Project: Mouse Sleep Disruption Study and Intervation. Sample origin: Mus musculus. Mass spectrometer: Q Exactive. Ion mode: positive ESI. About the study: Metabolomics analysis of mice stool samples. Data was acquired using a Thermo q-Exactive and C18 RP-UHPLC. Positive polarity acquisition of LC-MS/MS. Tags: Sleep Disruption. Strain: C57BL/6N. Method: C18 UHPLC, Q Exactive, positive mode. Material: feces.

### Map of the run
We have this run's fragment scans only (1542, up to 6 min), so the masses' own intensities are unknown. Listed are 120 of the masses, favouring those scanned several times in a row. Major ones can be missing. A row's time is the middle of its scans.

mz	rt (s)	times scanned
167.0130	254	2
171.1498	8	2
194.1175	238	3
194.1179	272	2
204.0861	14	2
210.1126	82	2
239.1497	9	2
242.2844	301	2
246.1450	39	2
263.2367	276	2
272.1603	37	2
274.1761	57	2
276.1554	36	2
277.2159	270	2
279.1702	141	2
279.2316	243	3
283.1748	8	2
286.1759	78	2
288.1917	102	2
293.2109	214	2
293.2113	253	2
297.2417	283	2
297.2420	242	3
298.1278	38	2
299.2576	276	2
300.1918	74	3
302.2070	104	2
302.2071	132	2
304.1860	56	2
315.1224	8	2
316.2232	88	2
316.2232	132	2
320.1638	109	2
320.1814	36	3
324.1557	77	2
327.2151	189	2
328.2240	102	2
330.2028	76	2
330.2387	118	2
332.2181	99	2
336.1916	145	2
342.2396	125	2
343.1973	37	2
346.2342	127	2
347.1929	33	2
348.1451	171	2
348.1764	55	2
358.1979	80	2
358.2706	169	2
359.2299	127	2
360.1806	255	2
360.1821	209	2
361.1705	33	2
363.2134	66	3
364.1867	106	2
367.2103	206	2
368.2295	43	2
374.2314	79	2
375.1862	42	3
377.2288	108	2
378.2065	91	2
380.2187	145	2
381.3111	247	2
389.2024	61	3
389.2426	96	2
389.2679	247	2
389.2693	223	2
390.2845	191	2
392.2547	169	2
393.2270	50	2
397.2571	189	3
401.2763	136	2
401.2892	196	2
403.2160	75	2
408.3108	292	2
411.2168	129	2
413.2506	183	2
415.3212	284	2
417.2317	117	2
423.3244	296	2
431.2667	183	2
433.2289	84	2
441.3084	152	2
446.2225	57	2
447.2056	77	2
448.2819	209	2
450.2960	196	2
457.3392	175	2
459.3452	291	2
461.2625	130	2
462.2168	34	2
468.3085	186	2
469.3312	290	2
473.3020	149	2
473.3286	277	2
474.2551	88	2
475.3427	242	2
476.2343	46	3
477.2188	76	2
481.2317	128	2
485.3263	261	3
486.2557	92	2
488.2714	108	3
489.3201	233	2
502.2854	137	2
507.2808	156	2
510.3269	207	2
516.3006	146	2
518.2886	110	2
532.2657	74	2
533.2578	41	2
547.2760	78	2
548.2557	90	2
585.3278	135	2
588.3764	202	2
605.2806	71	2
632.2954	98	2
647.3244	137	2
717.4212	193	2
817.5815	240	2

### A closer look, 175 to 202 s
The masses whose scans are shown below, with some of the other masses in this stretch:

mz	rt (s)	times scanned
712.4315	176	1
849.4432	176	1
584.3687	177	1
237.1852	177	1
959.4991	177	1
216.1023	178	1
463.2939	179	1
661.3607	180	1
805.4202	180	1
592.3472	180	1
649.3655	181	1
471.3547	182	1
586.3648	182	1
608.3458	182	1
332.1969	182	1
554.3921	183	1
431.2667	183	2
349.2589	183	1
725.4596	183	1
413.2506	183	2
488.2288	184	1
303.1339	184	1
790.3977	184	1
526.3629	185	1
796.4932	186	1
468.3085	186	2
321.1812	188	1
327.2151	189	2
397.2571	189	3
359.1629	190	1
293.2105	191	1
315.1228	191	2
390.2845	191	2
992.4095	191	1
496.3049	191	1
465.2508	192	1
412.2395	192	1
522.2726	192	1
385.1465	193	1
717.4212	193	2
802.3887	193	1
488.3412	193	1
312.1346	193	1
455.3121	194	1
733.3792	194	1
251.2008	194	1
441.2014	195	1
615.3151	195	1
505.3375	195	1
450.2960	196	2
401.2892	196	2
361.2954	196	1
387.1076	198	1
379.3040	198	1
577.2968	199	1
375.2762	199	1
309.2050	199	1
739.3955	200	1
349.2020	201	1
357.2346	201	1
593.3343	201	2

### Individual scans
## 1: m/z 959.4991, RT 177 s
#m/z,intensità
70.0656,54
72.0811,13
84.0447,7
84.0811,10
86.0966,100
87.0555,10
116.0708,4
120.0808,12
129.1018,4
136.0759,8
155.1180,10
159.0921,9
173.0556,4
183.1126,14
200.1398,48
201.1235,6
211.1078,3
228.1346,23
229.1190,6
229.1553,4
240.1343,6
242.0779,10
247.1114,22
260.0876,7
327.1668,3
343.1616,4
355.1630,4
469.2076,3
Fragments with one fitting formula: 159.0921 C10H11N2+, 136.0759 C8H10NO+, 87.0555 C3H7N2O+, 86.0966 C5H12N+, 84.0811 C5H10N+, 84.0447 C4H6NO+, 72.0811 C4H10N+, 70.0656 C4H8N+. Often a marker: 86.0966 (leucine or isoleucine immonium), 70.0656 (proline immonium); isomers are possible.

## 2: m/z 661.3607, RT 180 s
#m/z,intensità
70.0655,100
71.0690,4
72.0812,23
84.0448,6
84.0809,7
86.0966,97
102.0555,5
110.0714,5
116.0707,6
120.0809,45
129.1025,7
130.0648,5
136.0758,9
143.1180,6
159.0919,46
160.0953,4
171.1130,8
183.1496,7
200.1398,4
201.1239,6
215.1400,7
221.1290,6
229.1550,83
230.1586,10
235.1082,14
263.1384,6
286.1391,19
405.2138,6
Fragments with one fitting formula: 159.0919 C10H11N2+, 116.0707 C5H10NO2+, 86.0966 C5H12N+, 84.0809 C5H10N+, 84.0448 C4H6NO+, 72.0812 C4H10N+, 70.0655 C4H8N+. Often a marker: 159.0919 (tryptophan immonium), 86.0966 (leucine or isoleucine immonium), 70.0655 (proline immonium); isomers are possible.

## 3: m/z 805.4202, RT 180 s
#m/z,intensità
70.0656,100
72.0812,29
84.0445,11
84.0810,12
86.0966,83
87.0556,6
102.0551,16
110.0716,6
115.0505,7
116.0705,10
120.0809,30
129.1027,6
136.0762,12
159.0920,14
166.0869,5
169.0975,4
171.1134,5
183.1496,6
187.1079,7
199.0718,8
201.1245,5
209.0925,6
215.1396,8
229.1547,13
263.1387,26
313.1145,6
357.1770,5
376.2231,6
Fragments with one fitting formula: 159.0920 C10H11N2+, 136.0762 C8H10NO+, 116.0705 C5H10NO2+, 115.0505 C4H7N2O2+, 102.0551 C4H8NO2+, 87.0556 C3H7N2O+, 86.0966 C5H12N+, 84.0810 C5H10N+, 84.0445 C4H6NO+, 72.0812 C4H10N+, 70.0656 C4H8N+. Often a marker: 86.0966 (leucine or isoleucine immonium), 70.0656 (proline immonium); isomers are possible.

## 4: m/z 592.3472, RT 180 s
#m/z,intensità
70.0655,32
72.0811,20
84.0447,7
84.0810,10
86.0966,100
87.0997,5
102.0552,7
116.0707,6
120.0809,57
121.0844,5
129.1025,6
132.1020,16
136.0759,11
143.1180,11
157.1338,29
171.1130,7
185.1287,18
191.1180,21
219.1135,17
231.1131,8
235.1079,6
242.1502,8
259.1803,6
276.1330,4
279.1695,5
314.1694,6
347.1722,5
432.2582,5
Fragments with one fitting formula: 157.1338 C8H17N2O+, 136.0759 C8H10NO+, 116.0707 C5H10NO2+, 102.0552 C4H8NO2+, 86.0966 C5H12N+, 84.0810 C5H10N+, 84.0447 C4H6NO+, 72.0811 C4H10N+, 70.0655 C4H8N+. Often a marker: 86.0966 (leucine or isoleucine immonium), 70.0655 (proline immonium); isomers are possible.

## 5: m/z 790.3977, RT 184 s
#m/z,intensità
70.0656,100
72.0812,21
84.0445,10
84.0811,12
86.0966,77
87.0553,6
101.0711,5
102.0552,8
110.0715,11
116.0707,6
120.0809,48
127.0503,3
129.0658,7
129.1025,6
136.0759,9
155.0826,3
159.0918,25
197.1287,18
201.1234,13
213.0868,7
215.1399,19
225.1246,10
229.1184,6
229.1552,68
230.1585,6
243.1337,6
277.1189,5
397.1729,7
Fragments with one fitting formula: 159.0918 C10H11N2+, 136.0759 C8H10NO+, 129.0658 C5H9N2O2+, 116.0707 C5H10NO2+, 102.0552 C4H8NO2+, 101.0711 C4H9N2O+, 87.0553 C3H7N2O+, 86.0966 C5H12N+, 84.0811 C5H10N+, 84.0445 C4H6NO+, 72.0812 C4H10N+, 70.0656 C4H8N+. Often a marker: 159.0918 (tryptophan immonium), 86.0966 (leucine or isoleucine immonium), 70.0656 (proline immonium); isomers are possible.

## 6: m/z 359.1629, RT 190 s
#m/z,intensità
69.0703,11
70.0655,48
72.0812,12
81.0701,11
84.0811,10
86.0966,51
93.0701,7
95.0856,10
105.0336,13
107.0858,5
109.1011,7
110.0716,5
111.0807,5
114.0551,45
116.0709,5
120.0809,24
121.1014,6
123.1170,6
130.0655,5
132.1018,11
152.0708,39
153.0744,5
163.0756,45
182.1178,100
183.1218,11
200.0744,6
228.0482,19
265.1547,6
Ranked ion formulas (unconfirmed): C16H27N2O5S+, score 0.59. If right, neutral C16H26N2O5S, [M+H]+. If C16H27N2O5S+: peaks explained: 265.1547 C14H21N2O3+, 228.0482 C13H10NOS+, 200.0744 C9H14NO2S+, 182.1178 C10H16NO2+, 163.0756 C10H11O2+, 152.0708 C8H10NO2+, 132.1018 C6H14NO2+, 130.0655 C9H8N+, 123.1170 C9H15+, 121.1014 C9H13+, 116.0709 C5H10NO2+, 114.0551 C5H8NO2+, 111.0807 C7H11O+, 109.1011 C8H13+, 107.0858 C8H11+, 105.0336 C7H5O+, 95.0856 C7H11+, 93.0701 C7H9+, 86.0966 C5H12N+, 84.0811 C5H10N+, 81.0701 C6H9+, 72.0812 C4H10N+, 70.0655 C4H8N+, 69.0703 C5H9+.

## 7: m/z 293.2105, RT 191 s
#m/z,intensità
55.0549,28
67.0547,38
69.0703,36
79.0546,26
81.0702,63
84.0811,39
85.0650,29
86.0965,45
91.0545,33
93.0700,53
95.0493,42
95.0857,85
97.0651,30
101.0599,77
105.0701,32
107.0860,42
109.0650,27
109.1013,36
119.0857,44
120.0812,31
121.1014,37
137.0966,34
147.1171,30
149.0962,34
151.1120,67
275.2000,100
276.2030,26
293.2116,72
Precursor loses H2O to 275.2000. Fragments with one fitting formula: 151.1120 C10H15O+, 147.1171 C11H15+, 137.0966 C9H13O+, 121.1014 C9H13+, 119.0857 C9H11+, 109.1013 C8H13+, 109.0650 C7H9O+, 107.0860 C8H11+, 105.0701 C8H9+, 101.0599 C5H9O2+, 97.0651 C6H9O+, 95.0857 C7H11+, 95.0493 C6H7O+, 93.0700 C7H9+, 91.0545 C7H7+, 86.0965 C5H12N+, 85.0650 C5H9O+, 84.0811 C5H10N+, 81.0702 C6H9+, 79.0546 C6H7+, 69.0703 C5H9+, 67.0547 C5H7+, 55.0549 C4H7+. Often a marker: 91.0545 (benzyl or tropylium), 86.0965 (leucine or isoleucine immonium), 84.0811 (lysine or pipecolate immonium); isomers are possible.

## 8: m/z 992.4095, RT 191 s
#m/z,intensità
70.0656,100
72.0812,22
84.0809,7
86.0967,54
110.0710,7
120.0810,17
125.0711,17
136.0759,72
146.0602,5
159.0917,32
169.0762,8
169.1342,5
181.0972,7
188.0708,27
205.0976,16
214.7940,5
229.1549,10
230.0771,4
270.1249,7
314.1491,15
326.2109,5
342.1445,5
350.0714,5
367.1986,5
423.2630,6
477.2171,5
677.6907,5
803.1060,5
[M+H]+ of C50H57N9O13; probably Legumenin, CC(C)C1NC(=O)C2NC(=O)C(Cc3ccc(O)cc3)NC(=O)C3CCCN3C(=O)C3CC(Oc4ccc(cc4)CC(NC1=O)C(=O)NC(C(C)O)C(=O)NC(C(=O)O)Cc1cn2c2ccccc12)C(=O)N3 or a near isomer. This scan alone may not settle the call.
Structure candidates for C50H57N9O13 [M+H]+, most likely first: Legumenin, CC(C)C1NC(=O)C2NC(=O)C(Cc3ccc(O)cc3)NC(=O)C3CCCN3C(=O)C3CC(Oc4ccc(cc4)CC(NC1=O)C(=O)NC(C(C)O)C(=O)NC(C(=O)O)Cc1cn2c2ccccc12)C(=O)N3 (29%); not listed (71%)
Fragment ions: 70.0656 C4H8N+; 72.0812 C4H10N+; 84.0809 C5H10N+; 86.0967 C5H12N+; 110.0710 C5H8N3+; 125.0711 C6H9N2O+; 136.0759 C8H10NO+; 146.0602 C9H8NO+; 159.0917 C10H11N2+; 169.0762 C11H9N2+; 169.1342 C9H17N2O+; 181.0972 C9H13N2O2+; 188.0708 C11H10NO2+; 205.0976 C11H13N2O2+; 229.1549 C11H21N2O3+; 230.0771 C8H12N3O5+; 270.1249 C15H16N3O2+; 342.1445 C18H20N3O4+

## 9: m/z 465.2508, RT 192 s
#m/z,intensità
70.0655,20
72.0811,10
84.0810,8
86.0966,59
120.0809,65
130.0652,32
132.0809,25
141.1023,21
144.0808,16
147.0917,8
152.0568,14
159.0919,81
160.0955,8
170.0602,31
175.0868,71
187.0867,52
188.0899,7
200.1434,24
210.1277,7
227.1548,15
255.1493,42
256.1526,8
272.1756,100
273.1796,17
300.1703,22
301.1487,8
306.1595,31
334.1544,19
Ion C26H33N4O4+, likely [M+H]+ of C26H32N4O4; structure open.
Structure candidates for C26H32N4O4 [M+H]+, most likely first: CCC(C)C(NC(=O)C(N)Cc1c[nH]c2ccccc12)C(=O)NC(Cc1ccccc1)C(=O)O (23%); CCC(C)C(NC(=O)C(Cc1c[nH]c2ccccc12)NC(=O)C(N)Cc1ccccc1)C(=O)O (4%); not listed (73%)
Fragment ions: 70.0655 C4H8N+; 72.0811 C4H10N+; 84.0810 C5H10N+; 86.0966 C5H12N+; 130.0652 C9H8N+; 132.0809 C9H10N+; 141.1023 C7H13N2O+; 144.0808 C10H10N+; 147.0917 C9H11N2+; 159.0919 C10H11N2+; 170.0602 C11H8NO+; 175.0868 C10H11N2O+; 187.0867 C11H11N2O+; 200.1434 C14H18N+; 210.1277 C15H16N+; 227.1548 C15H19N2+; 255.1493 C16H19N2O+; 272.1756 C16H22N3O+; 300.1703 C17H22N3O2+; 306.1595 C19H20N3O+; 334.1544 C20H20N3O2+

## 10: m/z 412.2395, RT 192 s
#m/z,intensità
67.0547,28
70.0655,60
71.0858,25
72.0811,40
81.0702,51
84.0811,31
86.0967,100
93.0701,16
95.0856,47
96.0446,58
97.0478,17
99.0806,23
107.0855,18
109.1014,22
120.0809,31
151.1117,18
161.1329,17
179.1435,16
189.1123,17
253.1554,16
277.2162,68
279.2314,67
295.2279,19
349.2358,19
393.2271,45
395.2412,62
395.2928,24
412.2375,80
Best ion formula, uncertain: C18H38NO7S+.
Fragment ions: 67.0547 C5H7+; 71.0858 C5H11+; 81.0702 C6H9+; 93.0701 C7H9+; 95.0856 C7H11+; 99.0806 C6H11O+; 107.0855 C8H11+; 109.1014 C8H13+; 151.1117 C10H15O+; 161.1329 C12H17+; 179.1435 C12H19O+; 189.1123 C9H17O4+; 412.2375 C18H38NO7S+ precursor

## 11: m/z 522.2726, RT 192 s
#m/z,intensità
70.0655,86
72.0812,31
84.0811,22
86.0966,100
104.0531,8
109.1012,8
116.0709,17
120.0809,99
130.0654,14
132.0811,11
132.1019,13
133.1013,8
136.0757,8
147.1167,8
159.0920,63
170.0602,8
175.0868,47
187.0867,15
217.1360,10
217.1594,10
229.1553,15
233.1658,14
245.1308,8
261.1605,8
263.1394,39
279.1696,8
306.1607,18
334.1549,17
Ion C28H36N5O5+, likely [M+H]+ of C28H35N5O5; structure open.
Fragment ions: 70.0655 C4H8N+; 72.0812 C4H10N+; 84.0811 C5H10N+; 86.0966 C5H12N+; 109.1012 C8H13+; 116.0709 C5H10NO2+; 130.0654 C9H8N+; 132.0811 C9H10N+; 132.1019 C6H14NO2+; 133.1013 C10H13+; 136.0757 C8H10NO+; 147.1167 C11H15+; 159.0920 C10H11N2+; 170.0602 C11H8NO+; 175.0868 C10H11N2O+; 187.0867 C11H11N2O+; 217.1594 C15H21O+; 229.1553 C11H21N2O3+; 233.1658 C14H21N2O+; 261.1605 C15H21N2O2+; 263.1394 C14H19N2O3+; 279.1696 C15H23N2O3+; 306.1607 C19H20N3O+; 334.1549 C20H20N3O2+

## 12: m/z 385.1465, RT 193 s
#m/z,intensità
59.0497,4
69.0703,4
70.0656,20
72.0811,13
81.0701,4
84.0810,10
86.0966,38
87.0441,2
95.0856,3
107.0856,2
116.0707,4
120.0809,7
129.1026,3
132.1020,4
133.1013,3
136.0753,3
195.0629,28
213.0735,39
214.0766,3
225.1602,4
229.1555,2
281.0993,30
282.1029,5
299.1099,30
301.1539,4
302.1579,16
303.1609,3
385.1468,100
Fragments with one fitting formula: 133.1013 C10H13+, 116.0707 C5H10NO2+, 95.0856 C7H11+, 86.0966 C5H12N+, 84.0810 C5H10N+, 81.0701 C6H9+, 72.0811 C4H10N+, 70.0656 C4H8N+, 69.0703 C5H9+, 59.0497 C3H7O+. Often a marker: 86.0966 (leucine or isoleucine immonium), 84.0810 (lysine or pipecolate immonium), 70.0656 (proline immonium); isomers are possible.

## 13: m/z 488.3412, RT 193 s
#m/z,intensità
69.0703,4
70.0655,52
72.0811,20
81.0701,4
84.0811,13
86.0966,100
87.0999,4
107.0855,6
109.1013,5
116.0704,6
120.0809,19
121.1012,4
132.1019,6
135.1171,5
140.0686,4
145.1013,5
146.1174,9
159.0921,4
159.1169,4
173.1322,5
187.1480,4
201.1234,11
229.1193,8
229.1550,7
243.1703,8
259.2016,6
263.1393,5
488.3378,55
Fragments with one fitting formula: 145.1013 C11H13+, 116.0704 C5H10NO2+, 107.0855 C8H11+, 86.0966 C5H12N+, 84.0811 C5H10N+, 72.0811 C4H10N+, 70.0655 C4H8N+. Often a marker: 86.0966 (leucine or isoleucine immonium), 70.0655 (proline immonium); isomers are possible.

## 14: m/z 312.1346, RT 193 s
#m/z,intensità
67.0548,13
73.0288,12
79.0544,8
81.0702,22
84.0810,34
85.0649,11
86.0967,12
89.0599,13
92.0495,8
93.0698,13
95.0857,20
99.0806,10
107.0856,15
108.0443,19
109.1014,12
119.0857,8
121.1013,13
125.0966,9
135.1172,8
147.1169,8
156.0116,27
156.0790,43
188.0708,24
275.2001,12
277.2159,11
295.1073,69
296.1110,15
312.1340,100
Ion C17H18N3O3+, likely [M+H]+ of C17H17N3O3; structure open. This scan alone may not settle the call.
Fragment ions: 67.0548 C5H7+; 73.0288 C3H5O2+; 79.0544 C6H7+; 81.0702 C6H9+; 84.0810 C5H10N+; 85.0649 C5H9O+; 86.0967 C5H12N+; 92.0495 C6H6N+; 93.0698 C7H9+; 95.0857 C7H11+; 99.0806 C6H11O+; 107.0856 C8H11+; 108.0443 C6H6NO+; 109.1014 C8H13+; 119.0857 C9H11+; 121.1013 C9H13+; 125.0966 C8H13O+; 147.1169 C11H15+; 188.0708 C11H10NO2+; 295.1073 C17H15N2O3+ (loss of NH3); 312.1340 C17H18N3O3+ precursor

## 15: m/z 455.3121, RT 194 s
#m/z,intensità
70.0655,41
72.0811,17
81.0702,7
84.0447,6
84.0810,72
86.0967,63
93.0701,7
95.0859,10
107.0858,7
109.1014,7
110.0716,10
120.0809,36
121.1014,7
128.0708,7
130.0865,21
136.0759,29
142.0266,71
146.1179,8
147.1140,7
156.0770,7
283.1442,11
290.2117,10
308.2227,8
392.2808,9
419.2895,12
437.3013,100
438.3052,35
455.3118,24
Precursor loses H2O to 437.3013, 2 H2O to 419.2895. Fragments with one fitting formula: 146.1179 C7H16NO2+, 136.0759 C8H10NO+, 130.0865 C6H12NO2+, 128.0708 C6H10NO2+, 121.1014 C9H13+, 109.1014 C8H13+, 107.0858 C8H11+, 95.0859 C7H11+, 93.0701 C7H9+, 86.0967 C5H12N+, 84.0810 C5H10N+, 84.0447 C4H6NO+, 81.0702 C6H9+, 72.0811 C4H10N+, 70.0655 C4H8N+. Often a marker: 136.0759 (tyrosine immonium), 86.0967 (leucine or isoleucine immonium), 84.0810 (lysine or pipecolate immonium); isomers are possible.

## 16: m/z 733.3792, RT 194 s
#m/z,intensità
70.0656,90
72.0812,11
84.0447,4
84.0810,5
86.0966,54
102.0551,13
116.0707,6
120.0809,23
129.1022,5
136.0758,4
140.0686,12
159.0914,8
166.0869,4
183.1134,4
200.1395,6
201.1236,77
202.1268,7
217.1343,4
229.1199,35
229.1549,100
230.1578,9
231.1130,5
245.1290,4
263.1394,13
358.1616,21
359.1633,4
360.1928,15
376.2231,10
Best ion formula, uncertain: C35H53N6O11+. This scan alone may not settle the call.
Fragment ions: 70.0656 C4H8N+; 72.0812 C4H10N+; 84.0447 C4H6NO+; 84.0810 C5H10N+; 86.0966 C5H12N+; 102.0551 C4H8NO2+; 116.0707 C5H10NO2+; 136.0758 C8H10NO+; 140.0686 C5H8N4O+•; 159.0914 C10H11N2+; 183.1134 C9H15N2O2+; 200.1395 C9H18N3O2+; 201.1236 C9H17N2O3+; 217.1343 C13H17N2O+; 229.1199 C11H13N6+; 229.1549 C11H21N2O3+; 231.1130 C13H15N2O2+; 263.1394 C14H19N2O3+; 358.1616 C15H24N3O7+; 360.1928 C19H26N3O4+; 376.2231 C20H30N3O4+

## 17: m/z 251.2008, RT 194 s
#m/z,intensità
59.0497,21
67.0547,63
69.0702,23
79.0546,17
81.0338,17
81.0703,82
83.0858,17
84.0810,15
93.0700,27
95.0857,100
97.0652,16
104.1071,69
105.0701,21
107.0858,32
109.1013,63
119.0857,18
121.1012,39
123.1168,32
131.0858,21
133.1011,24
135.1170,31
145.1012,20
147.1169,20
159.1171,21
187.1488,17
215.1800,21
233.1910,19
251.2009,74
Precursor loses H2O to 233.1910, 2 H2O to 215.1800. Fragments with one fitting formula: 147.1169 C11H15+, 135.1170 C10H15+, 133.1011 C10H13+, 123.1168 C9H15+, 121.1012 C9H13+, 119.0857 C9H11+, 109.1013 C8H13+, 107.0858 C8H11+, 105.0701 C8H9+, 97.0652 C6H9O+, 95.0857 C7H11+, 93.0700 C7H9+, 83.0858 C6H11+, 81.0703 C6H9+, 81.0338 C5H5O+, 79.0546 C6H7+, 69.0702 C5H9+, 67.0547 C5H7+, 59.0497 C3H7O+.

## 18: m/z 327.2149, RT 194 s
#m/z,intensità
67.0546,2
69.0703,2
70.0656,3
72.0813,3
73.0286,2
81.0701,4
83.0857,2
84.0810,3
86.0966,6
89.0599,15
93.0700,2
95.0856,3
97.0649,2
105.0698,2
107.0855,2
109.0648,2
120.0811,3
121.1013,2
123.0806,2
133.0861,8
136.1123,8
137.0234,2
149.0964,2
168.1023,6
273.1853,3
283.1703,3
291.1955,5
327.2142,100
Fragments with one fitting formula: 136.1123 C9H14N+, 133.0861 C6H13O3+, 123.0806 C8H11O+, 121.1013 C9H13+, 107.0855 C8H11+, 105.0698 C8H9+, 97.0649 C6H9O+, 95.0856 C7H11+, 93.0700 C7H9+, 89.0599 C4H9O2+, 86.0966 C5H12N+, 84.0810 C5H10N+, 83.0857 C6H11+, 81.0701 C6H9+, 73.0286 C3H5O2+, 72.0813 C4H10N+, 70.0656 C4H8N+, 69.0703 C5H9+, 67.0546 C5H7+. Often a marker: 133.0861 (polyethylene glycol unit), 89.0599 (polyethylene glycol unit), 86.0966 (leucine or isoleucine immonium); isomers are possible.

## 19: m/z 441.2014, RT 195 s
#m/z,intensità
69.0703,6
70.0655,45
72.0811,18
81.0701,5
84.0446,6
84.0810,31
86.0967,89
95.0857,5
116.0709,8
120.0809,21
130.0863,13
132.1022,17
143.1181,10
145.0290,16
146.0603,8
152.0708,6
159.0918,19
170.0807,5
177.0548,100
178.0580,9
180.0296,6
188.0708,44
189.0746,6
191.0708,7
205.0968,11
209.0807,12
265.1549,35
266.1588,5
[M+H]+ of C24H28N2O6; a weak lead is Diferuloyl putrescine, COc1cc(C=CC(=O)NCCCCNC(=O)C=Cc2ccc(O)c(OC)c2)ccc1O or something close to it.
Structure candidates for C24H28N2O6 [M+H]+, most likely first: Diferuloyl putrescine, COc1cc(C=CC(=O)NCCCCNC(=O)C=Cc2ccc(O)c(OC)c2)ccc1O (21%); not listed (79%)
Fragment ions: 69.0703 C5H9+; 70.0655 C4H8N+; 72.0811 C4H10N+; 81.0701 C6H9+; 84.0446 C4H6NO+; 84.0810 C5H10N+; 86.0967 C5H12N+; 95.0857 C7H11+; 116.0709 C5H10NO2+; 130.0863 C6H12NO2+; 132.1022 C6H14NO2+; 143.1181 C7H15N2O+; 145.0290 C9H5O2+; 146.0603 C9H8NO+; 152.0708 C8H10NO2+; 159.0918 C10H11N2+; 170.0807 C8H12NO3+; 177.0548 C10H9O3+; 180.0296 C8H6NO4+; 188.0708 C11H10NO2+; 191.0708 C11H11O3+; 205.0968 C11H13N2O2+; 209.0807 C11H13O4+; 265.1549 C14H21N2O3+

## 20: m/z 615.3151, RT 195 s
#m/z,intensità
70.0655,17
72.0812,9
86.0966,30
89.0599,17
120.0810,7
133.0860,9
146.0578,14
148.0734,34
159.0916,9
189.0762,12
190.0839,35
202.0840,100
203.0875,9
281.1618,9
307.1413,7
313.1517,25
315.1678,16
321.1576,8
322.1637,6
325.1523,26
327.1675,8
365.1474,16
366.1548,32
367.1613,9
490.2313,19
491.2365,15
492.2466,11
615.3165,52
[M+Na]+ of C33H44N4O6; best candidate, uncertain: Urobilinogen, CCC1=C(C)C(Cc2[nH]c(Cc3[nH]c(CC4NC(=O)C(C)=C4CC)c(C)c3CCC(=O)O)c(CCC(=O)O)c2C)NC1=O. Class: Tetrapyrroles and derivatives.
Structure candidates for C33H44N4O6 [M+Na]+, most likely first: Urobilinogen, CCC1=C(C)C(Cc2[nH]c(Cc3[nH]c(CC4NC(=O)C(C)=C4CC)c(C)c3CCC(=O)O)c(CCC(=O)O)c2C)NC1=O (63%); CCC1=C(C)C(Cc2[nH]c(Cc3[nH]c(CC4NC(=O)C(CC)=C4C)c(C)c3CCC(=O)O)c(CCC(=O)O)c2C)NC1=O (4%); not listed (33%)
Fragment ions: 70.0655 C4H8N+; 72.0812 C4H10N+; 86.0966 C5H12N+; 146.0578 C7H9NNaO+; 148.0734 C7H11NNaO+; 159.0916 C10H11N2+; 189.0762 C8H13O5+; 190.0839 C9H13NNaO2+; 202.0840 C10H13NNaO2+; 490.2313 C26H33N3NaO5+; 492.2466 C26H35N3NaO5+; 615.3165 C33H44N4NaO6+ precursor

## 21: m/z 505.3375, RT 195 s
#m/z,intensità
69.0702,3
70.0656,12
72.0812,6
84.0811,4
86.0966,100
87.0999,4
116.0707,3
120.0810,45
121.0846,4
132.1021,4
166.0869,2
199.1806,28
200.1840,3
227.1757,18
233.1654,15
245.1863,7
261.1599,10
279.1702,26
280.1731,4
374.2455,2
[M+H]+ of C27H44N4O5; a weak lead is CC(C)CC(N)C(=O)NC(CC(C)C)C(=O)NC(CC(C)C)C(=O)NC(Cc1ccccc1)C(=O)O or something close to it. Class: Polypeptides.
Structure candidates for C27H44N4O5 [M+H]+, most likely first: CC(C)CC(N)C(=O)NC(CC(C)C)C(=O)NC(CC(C)C)C(=O)NC(Cc1ccccc1)C(=O)O (15%); CCC(C)C(N)C(=O)NC(C(=O)NC(C(=O)NC(Cc1ccccc1)C(=O)O)C(C)CC)C(C)CC (6%); not listed (79%)
Fragment ions: 70.0656 C4H8N+; 72.0812 C4H10N+; 86.0966 C5H12N+; 199.1806 C11H23N2O+; 227.1757 C12H23N2O2+; 233.1654 C14H21N2O+; 245.1863 C12H25N2O3+; 261.1599 C15H21N2O2+; 279.1702 C15H23N2O3+

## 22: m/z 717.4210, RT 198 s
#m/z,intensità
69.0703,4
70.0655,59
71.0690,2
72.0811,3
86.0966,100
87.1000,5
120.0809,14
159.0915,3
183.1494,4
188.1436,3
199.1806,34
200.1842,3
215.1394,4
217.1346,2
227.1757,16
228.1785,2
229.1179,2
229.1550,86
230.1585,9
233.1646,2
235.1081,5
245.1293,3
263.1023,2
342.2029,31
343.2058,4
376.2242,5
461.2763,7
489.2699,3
Ion C36H57N6O9+, likely [M+H]+ of C36H56N6O9; structure open.
Fragment ions: 70.0655 C4H8N+; 86.0966 C5H12N+; 199.1806 C11H23N2O+; 227.1757 C12H23N2O2+; 229.1550 C11H21N2O3+; 235.1081 C12H15N2O3+; 342.2029 C16H28N3O5+; 376.2242 C20H30N3O4+

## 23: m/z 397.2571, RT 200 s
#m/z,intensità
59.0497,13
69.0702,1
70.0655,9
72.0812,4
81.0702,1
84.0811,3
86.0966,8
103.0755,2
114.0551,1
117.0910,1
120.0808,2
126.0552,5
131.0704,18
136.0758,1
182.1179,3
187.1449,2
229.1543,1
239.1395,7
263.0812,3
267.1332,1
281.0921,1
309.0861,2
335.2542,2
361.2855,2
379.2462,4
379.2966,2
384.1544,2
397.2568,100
Precursor loses H2O to 379.2462. Fragments with one fitting formula: 131.0704 C6H11O3+, 126.0552 C6H8NO2+, 114.0551 C5H8NO2+, 86.0966 C5H12N+, 84.0811 C5H10N+, 81.0702 C6H9+, 72.0812 C4H10N+, 70.0655 C4H8N+, 69.0702 C5H9+, 59.0497 C3H7O+. Often a marker: 86.0966 (leucine or isoleucine immonium), 70.0655 (proline immonium); isomers are possible.

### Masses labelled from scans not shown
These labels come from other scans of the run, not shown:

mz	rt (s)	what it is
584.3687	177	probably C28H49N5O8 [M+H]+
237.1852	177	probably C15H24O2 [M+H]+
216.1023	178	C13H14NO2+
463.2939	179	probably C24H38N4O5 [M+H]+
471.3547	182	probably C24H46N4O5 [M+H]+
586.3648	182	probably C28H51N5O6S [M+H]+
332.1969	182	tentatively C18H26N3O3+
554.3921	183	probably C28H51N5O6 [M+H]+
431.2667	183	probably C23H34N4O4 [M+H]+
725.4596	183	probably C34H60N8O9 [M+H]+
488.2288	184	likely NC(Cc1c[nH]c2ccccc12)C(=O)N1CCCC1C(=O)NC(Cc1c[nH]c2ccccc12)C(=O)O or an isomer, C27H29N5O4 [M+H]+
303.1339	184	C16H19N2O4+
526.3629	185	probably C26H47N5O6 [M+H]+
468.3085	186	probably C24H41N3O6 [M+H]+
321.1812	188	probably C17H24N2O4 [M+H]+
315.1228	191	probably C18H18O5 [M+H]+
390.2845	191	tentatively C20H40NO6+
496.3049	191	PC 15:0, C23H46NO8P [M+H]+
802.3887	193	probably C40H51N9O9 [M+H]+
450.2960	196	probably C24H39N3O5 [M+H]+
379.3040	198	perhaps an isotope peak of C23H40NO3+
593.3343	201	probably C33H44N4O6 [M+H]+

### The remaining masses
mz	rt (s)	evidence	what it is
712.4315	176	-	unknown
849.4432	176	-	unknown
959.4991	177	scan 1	unknown
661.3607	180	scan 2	unknown
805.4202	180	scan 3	unknown
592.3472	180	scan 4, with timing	probably [M+K]+ of the molecule that gives 554.3921 (C28H51N5O6)
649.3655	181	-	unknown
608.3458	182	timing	probably [M+Na]+ of the molecule that gives 586.3648 (C28H51N5O6S)
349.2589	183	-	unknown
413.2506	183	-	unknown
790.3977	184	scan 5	unknown
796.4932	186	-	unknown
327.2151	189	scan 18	unknown
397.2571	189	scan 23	unknown
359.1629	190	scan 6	unknown
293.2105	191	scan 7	unknown
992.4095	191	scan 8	likely Legumenin or an isomer, C50H57N9O13 [M+H]+
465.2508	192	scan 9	probably C26H32N4O4 [M+H]+
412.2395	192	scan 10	tentatively C18H38NO7S+
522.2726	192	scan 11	probably C28H35N5O5 [M+H]+
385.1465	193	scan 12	unknown
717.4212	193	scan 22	probably C36H56N6O9 [M+H]+
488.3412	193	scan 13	unknown
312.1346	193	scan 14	probably C17H17N3O3 [M+H]+
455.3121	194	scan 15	unknown
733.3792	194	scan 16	tentatively C35H53N6O11+
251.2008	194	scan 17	unknown
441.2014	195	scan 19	tentatively Diferuloyl putrescine or an isomer, C24H28N2O6 [M+H]+
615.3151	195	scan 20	tentatively Urobilinogen, C33H44N4O6 [M+Na]+
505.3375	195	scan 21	tentatively CC(C)CC(N)C(=O)NC(CC(C)C)C(=O)NC(CC(C)C)C(=O)NC(Cc1ccccc1)C(=O)O or an isomer, C27H44N4O5 [M+H]+
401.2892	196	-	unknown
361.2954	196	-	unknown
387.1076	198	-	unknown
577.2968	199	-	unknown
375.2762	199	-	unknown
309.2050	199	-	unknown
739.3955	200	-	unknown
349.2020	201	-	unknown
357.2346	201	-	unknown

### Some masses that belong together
- At 182 s, 2 masses probably come from one molecule, C28H51N5O6S: 586.3648 [M+H]+ and 608.3458 [M+Na]+.
- At 183 s, 2 masses probably come from one molecule, C28H51N5O6: 554.3921 [M+H]+ and 592.3472 [M+K]+.